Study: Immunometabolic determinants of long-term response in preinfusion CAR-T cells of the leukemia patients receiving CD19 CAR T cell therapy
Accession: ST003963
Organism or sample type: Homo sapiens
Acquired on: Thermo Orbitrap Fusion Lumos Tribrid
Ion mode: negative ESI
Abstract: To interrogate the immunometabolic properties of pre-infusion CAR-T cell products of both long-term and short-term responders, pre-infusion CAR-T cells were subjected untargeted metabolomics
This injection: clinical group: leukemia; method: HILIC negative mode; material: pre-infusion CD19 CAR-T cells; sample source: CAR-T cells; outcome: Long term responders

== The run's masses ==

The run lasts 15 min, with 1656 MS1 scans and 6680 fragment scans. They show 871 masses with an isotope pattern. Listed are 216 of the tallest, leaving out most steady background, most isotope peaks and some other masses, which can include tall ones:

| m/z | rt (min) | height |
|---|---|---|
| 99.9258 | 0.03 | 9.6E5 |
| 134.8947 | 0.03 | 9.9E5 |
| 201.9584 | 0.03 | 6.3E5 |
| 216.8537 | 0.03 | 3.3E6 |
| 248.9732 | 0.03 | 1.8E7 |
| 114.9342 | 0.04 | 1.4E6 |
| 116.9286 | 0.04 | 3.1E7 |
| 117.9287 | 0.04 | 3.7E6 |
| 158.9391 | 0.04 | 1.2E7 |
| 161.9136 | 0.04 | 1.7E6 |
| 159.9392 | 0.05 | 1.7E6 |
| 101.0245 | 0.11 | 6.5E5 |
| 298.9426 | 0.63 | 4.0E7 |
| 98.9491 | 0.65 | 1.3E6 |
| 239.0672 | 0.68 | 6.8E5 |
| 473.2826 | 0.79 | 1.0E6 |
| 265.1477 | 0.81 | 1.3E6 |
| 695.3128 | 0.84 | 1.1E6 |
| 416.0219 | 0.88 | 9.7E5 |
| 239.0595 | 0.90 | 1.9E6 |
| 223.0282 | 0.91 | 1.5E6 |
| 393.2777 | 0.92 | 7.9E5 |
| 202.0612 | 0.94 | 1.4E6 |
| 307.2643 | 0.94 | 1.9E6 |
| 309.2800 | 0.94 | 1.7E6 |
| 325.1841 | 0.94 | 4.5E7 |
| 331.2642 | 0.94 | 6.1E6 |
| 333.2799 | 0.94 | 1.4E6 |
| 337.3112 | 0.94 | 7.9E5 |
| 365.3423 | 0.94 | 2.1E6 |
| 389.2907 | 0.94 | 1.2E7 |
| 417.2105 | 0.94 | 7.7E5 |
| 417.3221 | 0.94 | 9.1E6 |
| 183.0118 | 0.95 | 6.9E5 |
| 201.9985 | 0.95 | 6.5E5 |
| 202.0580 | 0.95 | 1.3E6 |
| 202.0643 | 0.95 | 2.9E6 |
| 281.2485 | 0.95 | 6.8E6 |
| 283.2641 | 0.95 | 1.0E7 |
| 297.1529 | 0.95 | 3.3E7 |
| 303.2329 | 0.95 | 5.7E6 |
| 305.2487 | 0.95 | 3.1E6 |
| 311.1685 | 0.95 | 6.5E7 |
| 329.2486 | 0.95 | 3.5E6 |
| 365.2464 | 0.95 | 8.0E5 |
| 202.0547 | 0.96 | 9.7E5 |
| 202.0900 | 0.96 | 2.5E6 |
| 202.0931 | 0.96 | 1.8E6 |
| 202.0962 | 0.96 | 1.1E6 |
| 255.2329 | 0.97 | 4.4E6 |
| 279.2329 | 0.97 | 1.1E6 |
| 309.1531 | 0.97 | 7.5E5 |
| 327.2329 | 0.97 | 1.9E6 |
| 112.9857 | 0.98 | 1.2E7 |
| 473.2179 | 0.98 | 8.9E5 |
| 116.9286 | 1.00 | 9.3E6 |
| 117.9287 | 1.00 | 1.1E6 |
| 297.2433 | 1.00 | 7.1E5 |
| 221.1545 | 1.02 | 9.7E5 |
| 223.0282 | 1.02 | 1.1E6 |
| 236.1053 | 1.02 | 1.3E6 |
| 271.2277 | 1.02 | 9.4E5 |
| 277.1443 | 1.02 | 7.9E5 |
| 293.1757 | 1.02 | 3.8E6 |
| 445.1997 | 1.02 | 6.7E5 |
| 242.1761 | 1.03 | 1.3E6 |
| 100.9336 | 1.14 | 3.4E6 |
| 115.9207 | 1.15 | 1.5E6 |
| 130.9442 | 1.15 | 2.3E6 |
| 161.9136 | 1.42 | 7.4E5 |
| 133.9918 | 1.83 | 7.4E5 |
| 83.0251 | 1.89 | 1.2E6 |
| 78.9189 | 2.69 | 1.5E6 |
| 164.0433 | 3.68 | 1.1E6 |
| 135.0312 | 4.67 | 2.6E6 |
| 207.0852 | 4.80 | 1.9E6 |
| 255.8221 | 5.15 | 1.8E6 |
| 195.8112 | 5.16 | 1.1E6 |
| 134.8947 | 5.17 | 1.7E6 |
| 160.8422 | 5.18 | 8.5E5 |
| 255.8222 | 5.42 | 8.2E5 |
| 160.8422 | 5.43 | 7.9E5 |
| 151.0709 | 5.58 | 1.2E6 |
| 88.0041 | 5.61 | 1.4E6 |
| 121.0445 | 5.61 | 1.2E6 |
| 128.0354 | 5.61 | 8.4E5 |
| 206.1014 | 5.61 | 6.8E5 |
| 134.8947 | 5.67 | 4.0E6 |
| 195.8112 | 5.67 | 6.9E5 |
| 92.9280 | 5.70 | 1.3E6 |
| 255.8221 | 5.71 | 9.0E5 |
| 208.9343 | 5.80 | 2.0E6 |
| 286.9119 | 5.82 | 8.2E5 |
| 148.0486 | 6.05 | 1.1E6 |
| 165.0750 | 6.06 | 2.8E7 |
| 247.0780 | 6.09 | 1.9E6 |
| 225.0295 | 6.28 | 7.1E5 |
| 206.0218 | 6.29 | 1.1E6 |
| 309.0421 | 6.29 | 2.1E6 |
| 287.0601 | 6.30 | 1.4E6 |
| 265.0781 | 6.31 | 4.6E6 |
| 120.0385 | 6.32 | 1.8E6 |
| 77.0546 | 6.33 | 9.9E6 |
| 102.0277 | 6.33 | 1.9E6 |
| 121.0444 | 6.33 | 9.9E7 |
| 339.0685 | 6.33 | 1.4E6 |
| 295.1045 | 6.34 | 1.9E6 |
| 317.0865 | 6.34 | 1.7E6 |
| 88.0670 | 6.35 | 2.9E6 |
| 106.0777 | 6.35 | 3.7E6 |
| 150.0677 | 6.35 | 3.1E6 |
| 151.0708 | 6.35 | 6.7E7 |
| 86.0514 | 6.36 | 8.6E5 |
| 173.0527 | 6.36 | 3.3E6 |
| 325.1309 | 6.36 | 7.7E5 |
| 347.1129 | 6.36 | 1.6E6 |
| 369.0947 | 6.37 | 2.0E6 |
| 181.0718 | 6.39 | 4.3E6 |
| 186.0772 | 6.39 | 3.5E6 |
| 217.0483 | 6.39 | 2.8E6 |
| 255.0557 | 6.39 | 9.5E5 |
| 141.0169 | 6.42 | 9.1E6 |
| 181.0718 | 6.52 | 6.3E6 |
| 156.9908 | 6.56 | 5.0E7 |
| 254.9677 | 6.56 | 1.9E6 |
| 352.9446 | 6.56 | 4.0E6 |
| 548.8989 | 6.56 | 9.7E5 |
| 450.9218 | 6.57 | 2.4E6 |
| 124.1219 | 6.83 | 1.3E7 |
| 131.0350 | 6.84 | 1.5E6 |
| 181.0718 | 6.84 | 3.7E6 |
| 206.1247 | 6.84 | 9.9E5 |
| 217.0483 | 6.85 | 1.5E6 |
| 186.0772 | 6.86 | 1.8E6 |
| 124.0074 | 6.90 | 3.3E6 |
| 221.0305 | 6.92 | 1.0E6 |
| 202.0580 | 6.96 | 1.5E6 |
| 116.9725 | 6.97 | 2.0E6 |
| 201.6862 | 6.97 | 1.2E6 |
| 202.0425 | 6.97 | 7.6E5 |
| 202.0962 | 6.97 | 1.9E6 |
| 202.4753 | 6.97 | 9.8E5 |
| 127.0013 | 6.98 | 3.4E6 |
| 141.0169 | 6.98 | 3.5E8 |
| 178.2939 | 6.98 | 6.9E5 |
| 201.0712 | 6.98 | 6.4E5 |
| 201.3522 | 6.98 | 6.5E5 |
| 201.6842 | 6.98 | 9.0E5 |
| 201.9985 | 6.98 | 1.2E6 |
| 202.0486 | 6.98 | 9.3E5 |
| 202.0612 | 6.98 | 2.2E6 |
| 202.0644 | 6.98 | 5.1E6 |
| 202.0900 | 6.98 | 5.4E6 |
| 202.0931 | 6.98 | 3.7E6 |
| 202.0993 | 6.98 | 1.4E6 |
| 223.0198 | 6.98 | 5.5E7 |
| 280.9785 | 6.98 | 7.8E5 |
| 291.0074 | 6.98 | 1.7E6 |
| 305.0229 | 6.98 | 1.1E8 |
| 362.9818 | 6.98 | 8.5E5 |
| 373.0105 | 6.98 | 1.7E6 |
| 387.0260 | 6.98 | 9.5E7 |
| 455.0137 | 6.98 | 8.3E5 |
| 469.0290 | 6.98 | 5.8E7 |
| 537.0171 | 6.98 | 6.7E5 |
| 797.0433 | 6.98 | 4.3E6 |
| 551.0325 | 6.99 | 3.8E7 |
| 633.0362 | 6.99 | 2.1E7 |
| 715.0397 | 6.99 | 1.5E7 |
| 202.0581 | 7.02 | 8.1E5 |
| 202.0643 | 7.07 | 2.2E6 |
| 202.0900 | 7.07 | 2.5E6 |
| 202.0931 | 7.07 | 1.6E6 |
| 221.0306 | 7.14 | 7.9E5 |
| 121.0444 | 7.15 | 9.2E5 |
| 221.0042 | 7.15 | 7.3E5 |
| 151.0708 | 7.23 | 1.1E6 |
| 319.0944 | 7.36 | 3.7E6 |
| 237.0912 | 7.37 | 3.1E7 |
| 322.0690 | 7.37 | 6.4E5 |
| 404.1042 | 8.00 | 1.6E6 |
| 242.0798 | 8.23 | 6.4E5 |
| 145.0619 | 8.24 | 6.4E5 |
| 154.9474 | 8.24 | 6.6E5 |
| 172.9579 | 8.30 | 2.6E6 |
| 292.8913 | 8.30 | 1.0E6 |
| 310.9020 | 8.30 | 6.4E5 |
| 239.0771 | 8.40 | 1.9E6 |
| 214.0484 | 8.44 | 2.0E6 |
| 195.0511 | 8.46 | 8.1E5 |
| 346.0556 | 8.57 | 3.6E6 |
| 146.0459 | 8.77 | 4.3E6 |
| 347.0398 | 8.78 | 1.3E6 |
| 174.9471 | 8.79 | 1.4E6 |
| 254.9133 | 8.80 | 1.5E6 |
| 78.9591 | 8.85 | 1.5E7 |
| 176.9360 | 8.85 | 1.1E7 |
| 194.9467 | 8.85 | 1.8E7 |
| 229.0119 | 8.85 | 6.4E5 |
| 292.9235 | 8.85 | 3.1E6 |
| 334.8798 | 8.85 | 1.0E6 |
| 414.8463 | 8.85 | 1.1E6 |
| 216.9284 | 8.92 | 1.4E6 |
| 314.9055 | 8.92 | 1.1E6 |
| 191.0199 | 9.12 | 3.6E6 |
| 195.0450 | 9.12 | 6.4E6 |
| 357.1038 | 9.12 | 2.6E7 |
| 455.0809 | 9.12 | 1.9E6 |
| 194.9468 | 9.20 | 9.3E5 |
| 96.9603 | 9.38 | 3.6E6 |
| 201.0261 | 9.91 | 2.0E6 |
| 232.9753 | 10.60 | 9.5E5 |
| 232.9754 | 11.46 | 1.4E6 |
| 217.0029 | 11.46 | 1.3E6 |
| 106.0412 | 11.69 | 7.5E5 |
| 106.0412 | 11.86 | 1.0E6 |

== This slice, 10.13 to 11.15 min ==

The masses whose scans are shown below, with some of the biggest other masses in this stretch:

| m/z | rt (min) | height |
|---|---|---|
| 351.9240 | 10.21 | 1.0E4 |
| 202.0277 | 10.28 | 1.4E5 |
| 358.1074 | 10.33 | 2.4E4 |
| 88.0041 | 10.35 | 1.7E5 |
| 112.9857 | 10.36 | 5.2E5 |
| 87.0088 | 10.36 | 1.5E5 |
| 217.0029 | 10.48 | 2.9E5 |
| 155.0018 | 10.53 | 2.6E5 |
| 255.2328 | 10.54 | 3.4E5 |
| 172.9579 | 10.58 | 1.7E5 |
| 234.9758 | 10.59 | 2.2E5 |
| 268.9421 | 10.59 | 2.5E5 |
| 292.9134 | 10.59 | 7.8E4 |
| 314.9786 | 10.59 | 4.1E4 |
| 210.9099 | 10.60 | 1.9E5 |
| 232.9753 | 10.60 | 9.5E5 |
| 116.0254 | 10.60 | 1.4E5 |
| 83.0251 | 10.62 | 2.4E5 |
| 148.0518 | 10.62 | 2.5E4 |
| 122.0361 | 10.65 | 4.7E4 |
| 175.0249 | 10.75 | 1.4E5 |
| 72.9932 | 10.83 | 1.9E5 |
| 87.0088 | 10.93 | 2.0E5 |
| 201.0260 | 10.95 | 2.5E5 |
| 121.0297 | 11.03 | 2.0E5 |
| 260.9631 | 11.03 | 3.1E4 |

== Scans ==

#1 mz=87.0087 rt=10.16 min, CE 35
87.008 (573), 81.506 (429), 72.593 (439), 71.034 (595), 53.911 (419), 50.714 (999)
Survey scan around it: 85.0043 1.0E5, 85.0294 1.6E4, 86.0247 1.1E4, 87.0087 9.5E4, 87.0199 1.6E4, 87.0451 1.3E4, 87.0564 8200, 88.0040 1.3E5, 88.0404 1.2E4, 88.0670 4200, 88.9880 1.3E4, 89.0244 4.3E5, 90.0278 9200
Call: Composition C3H3O3-; not identified further. This scan alone may not settle the call. Some main peaks are unassigned, so the spectrum may be mixed.

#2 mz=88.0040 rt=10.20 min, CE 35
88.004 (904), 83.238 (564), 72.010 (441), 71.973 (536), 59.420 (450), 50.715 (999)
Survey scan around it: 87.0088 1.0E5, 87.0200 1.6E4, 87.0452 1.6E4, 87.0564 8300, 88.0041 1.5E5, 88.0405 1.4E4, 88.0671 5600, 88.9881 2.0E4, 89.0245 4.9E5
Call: Composition C2H2NO3-; not identified further. This scan alone may not settle the call. Some main peaks are unassigned, so the spectrum may be mixed.

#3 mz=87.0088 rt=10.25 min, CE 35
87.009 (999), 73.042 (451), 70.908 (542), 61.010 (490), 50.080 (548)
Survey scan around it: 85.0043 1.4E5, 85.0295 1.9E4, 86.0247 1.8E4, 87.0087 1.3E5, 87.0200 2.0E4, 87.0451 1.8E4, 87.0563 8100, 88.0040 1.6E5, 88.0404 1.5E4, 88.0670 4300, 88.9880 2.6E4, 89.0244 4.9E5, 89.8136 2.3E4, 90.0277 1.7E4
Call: Composition C3H3O3-; not identified further. Some main peaks are unassigned, so the spectrum may be mixed.

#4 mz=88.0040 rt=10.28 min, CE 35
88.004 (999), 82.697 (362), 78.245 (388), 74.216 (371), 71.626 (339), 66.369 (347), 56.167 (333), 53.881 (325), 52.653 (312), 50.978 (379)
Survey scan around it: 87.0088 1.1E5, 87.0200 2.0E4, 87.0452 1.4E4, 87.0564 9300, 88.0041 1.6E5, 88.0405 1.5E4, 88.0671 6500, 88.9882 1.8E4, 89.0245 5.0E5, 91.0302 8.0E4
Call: Composition C2H2NO3-; not identified further. This scan alone may not settle the call. Some main peaks are unassigned, so the spectrum may be mixed.

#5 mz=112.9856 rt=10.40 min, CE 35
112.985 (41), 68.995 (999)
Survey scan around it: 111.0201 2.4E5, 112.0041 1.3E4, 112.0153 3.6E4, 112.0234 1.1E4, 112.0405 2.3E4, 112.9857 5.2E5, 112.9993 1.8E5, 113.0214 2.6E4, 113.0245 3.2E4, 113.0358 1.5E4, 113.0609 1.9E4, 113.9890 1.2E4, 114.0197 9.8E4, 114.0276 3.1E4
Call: Likely Trifluoroacetic acid, O=C(O)C(F)(F)F (C2HF3O2, [M-H]-). Likely class: Carboxylic acids and derivatives. This scan alone may not settle the call.
Peaks:
- 68.995: CF3- (CO2 lost)
- 112.985: precursor
Candidates for C2HF3O2 [M-H]-, with the chance of each:
- Trifluoroacetic acid, O=C(O)C(F)(F)F, p=0.77
- none of these, p=0.23

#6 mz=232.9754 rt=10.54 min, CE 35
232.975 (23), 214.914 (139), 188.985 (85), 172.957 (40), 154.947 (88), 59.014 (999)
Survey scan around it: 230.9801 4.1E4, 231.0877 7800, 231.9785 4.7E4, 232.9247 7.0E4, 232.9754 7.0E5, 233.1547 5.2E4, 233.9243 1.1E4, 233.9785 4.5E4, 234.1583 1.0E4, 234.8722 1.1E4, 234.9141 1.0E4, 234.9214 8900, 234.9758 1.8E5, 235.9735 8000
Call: Fragments with one fitting formula: 59.014 C2H3O2-. Ranked ion formulas (unconfirmed): C7H5O7S- 0.43.

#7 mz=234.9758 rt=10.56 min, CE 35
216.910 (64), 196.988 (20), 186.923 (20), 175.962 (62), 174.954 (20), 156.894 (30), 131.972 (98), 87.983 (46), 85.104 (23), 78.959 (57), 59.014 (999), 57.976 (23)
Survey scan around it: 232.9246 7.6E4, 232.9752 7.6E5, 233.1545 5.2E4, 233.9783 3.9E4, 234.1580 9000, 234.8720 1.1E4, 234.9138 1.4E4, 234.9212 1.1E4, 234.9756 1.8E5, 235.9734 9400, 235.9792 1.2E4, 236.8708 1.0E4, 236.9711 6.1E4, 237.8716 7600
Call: Fragments with one fitting formula: 59.014 C2H3O2-. Ranked ion formulas (unconfirmed): C6H4ClN2O6- 0.23.

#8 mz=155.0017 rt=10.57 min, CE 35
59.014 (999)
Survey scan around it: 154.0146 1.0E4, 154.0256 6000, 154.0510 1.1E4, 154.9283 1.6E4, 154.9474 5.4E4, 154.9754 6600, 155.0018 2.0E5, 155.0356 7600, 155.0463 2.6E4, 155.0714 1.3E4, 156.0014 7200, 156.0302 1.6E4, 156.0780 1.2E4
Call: Best ion formula, uncertain: C3H7O5S-. The call may need more than this one scan.
Peaks:
- 59.014: C2H3O2- (CH4O3S lost)
Candidates for C3H8O5S [M-H]-, with the chance of each:
- LLQ, O=S(=O)(O)CC(O)CO, p=0.45
- 2,2-dihydroxypropane-1-sulfonic acid, CC(O)(O)CS(=O)(=O)O, p=0.03
- none of these, p=0.52

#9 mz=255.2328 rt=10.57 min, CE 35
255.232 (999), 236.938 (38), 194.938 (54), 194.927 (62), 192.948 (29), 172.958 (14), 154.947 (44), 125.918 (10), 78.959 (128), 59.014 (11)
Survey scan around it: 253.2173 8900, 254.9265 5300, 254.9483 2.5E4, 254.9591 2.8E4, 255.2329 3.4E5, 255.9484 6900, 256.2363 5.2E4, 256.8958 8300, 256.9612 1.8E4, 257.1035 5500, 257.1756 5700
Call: Composition C16H31O2-; not identified further.

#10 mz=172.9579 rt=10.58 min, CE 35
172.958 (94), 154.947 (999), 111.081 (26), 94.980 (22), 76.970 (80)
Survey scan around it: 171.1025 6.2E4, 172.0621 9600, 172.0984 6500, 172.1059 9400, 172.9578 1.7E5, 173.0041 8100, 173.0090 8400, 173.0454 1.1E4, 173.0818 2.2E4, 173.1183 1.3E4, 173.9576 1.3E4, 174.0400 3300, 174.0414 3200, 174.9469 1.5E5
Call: Reads as inorganic or metal-containing ion.

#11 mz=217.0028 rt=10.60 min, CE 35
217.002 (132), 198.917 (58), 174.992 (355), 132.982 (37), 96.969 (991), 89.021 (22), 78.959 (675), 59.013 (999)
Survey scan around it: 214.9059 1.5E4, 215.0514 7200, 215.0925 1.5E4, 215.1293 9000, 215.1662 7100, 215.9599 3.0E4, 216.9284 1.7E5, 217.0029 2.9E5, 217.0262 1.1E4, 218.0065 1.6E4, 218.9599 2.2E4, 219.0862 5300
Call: Neutral losses: C2H2O to 174.992. Fragments with one fitting formula: 59.013 C2H3O2-.

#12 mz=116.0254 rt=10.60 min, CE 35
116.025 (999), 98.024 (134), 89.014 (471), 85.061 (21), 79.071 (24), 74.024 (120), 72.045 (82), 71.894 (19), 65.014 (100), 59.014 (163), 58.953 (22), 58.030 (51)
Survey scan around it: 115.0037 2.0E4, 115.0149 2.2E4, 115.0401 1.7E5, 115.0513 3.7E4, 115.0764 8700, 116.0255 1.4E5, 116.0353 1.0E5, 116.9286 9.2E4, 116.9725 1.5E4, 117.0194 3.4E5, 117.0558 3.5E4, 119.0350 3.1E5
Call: Ion C6H2N3-, likely [M-H]- of C6H3N3; structure open.

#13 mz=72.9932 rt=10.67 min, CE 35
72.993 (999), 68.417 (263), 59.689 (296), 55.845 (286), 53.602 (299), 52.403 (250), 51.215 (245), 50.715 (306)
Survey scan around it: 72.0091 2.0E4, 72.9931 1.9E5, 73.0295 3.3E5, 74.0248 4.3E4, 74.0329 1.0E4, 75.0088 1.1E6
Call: Composition C2HO3-; not identified further. May be an in-source fragment. The spectrum may be mixed.

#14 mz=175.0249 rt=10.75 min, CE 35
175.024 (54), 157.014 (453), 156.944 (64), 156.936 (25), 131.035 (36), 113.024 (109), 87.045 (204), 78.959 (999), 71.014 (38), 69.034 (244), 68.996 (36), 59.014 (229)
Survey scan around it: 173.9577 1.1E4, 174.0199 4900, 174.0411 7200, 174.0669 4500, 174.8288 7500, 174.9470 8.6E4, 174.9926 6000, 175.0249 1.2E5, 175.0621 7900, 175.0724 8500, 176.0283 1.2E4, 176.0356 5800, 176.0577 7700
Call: Composition C6H7O6-; not identified further. Likely class: Carboxylic acids and derivatives. The spectrum may be mixed.
Peaks:
- 59.014: C2H3O2-
- 69.034: C4H5O-
- 87.045: C4H7O2- (C2O4 lost)
- 113.024: C5H5O3- (CH2O3 lost)
- 157.014: C6H5O5- (H2O lost)
- 175.024: precursor

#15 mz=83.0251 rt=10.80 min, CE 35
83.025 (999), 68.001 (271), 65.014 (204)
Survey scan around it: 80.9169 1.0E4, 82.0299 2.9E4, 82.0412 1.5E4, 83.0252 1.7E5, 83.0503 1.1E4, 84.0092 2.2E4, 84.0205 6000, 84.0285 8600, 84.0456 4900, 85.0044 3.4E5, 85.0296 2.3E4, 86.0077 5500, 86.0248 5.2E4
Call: Ion C3H3N2O-, likely [M-H]- of C3H4N2O; structure open.
Peaks:
- 65.014: C3HN2- (H2O lost)
- 68.001: C2N2O-•
- 83.025: precursor

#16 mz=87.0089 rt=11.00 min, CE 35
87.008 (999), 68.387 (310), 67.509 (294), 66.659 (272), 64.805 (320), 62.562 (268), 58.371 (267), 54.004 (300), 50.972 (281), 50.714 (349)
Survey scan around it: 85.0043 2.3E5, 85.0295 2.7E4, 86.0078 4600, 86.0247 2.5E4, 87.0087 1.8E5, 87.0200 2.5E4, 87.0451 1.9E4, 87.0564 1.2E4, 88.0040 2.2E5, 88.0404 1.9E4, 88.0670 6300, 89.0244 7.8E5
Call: Composition C3H3O3-; not identified further. This scan alone may not settle the call. Some main peaks are unassigned, so the spectrum may be mixed.

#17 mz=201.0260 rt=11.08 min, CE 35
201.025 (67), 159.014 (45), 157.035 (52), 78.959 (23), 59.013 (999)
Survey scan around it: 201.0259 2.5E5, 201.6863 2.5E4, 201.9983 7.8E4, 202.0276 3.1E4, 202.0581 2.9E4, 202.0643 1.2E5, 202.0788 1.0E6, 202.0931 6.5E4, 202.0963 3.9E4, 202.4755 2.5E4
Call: Fragments with one fitting formula: 59.013 C2H3O2-. Ranked ion formulas (unconfirmed): C5H5N4O5- 0.47.

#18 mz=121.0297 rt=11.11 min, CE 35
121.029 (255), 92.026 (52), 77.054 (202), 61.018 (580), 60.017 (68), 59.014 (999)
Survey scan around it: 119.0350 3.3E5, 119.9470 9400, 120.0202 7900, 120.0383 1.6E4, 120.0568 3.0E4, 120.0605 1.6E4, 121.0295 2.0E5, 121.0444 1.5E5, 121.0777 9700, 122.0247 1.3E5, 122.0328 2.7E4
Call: Ion C7H5O2-, likely [M-H]- of C7H6O2; structure open.

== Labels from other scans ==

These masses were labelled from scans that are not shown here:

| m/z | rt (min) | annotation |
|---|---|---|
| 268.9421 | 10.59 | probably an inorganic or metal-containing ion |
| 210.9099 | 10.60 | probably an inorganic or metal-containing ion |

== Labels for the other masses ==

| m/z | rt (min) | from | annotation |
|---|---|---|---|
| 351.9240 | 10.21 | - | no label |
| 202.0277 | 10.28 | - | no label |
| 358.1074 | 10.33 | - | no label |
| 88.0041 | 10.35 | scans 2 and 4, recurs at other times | probably C2H2NO3- (the spectrum may be mixed) (perhaps background, or a peak's tail) |
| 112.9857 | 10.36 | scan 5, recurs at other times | likely Trifluoroacetic acid, C2HF3O2 [M-H]-, usually a lab contaminant (perhaps background, or a peak's tail) |
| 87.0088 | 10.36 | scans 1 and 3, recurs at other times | probably C3H3O3- (the spectrum may be mixed) (perhaps background, or a peak's tail) |
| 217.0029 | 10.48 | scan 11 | no label |
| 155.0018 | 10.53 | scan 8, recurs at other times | tentatively C3H7O5S- (perhaps background, or a peak's tail) |
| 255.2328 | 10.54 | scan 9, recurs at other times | probably C16H31O2- (perhaps background, or a peak's tail) |
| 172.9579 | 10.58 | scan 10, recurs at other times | probably an inorganic or metal-containing ion (perhaps background, or a peak's tail) |
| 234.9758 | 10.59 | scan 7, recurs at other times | no label (perhaps background, or a peak's tail) |
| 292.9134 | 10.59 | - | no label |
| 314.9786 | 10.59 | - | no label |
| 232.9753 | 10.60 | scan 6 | no label |
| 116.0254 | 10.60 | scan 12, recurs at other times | probably C6H3N3 [M-H]- (perhaps background, or a peak's tail) |
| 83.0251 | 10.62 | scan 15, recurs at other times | probably C3H4N2O [M-H]- (perhaps background, or a peak's tail) |
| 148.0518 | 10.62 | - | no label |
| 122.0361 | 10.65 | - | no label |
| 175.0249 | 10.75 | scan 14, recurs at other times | C6H7O6- (the spectrum may be mixed) (perhaps background, or a peak's tail) |
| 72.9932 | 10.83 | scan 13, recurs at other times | probably C2HO3- (the spectrum may be mixed) (perhaps background, or a peak's tail) |
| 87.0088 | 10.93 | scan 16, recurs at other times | probably C3H3O3- (the spectrum may be mixed) (perhaps background, or a peak's tail) |
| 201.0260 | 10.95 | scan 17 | no label |
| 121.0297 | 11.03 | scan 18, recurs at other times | probably C7H6O2 [M-H]- (perhaps background, or a peak's tail) |
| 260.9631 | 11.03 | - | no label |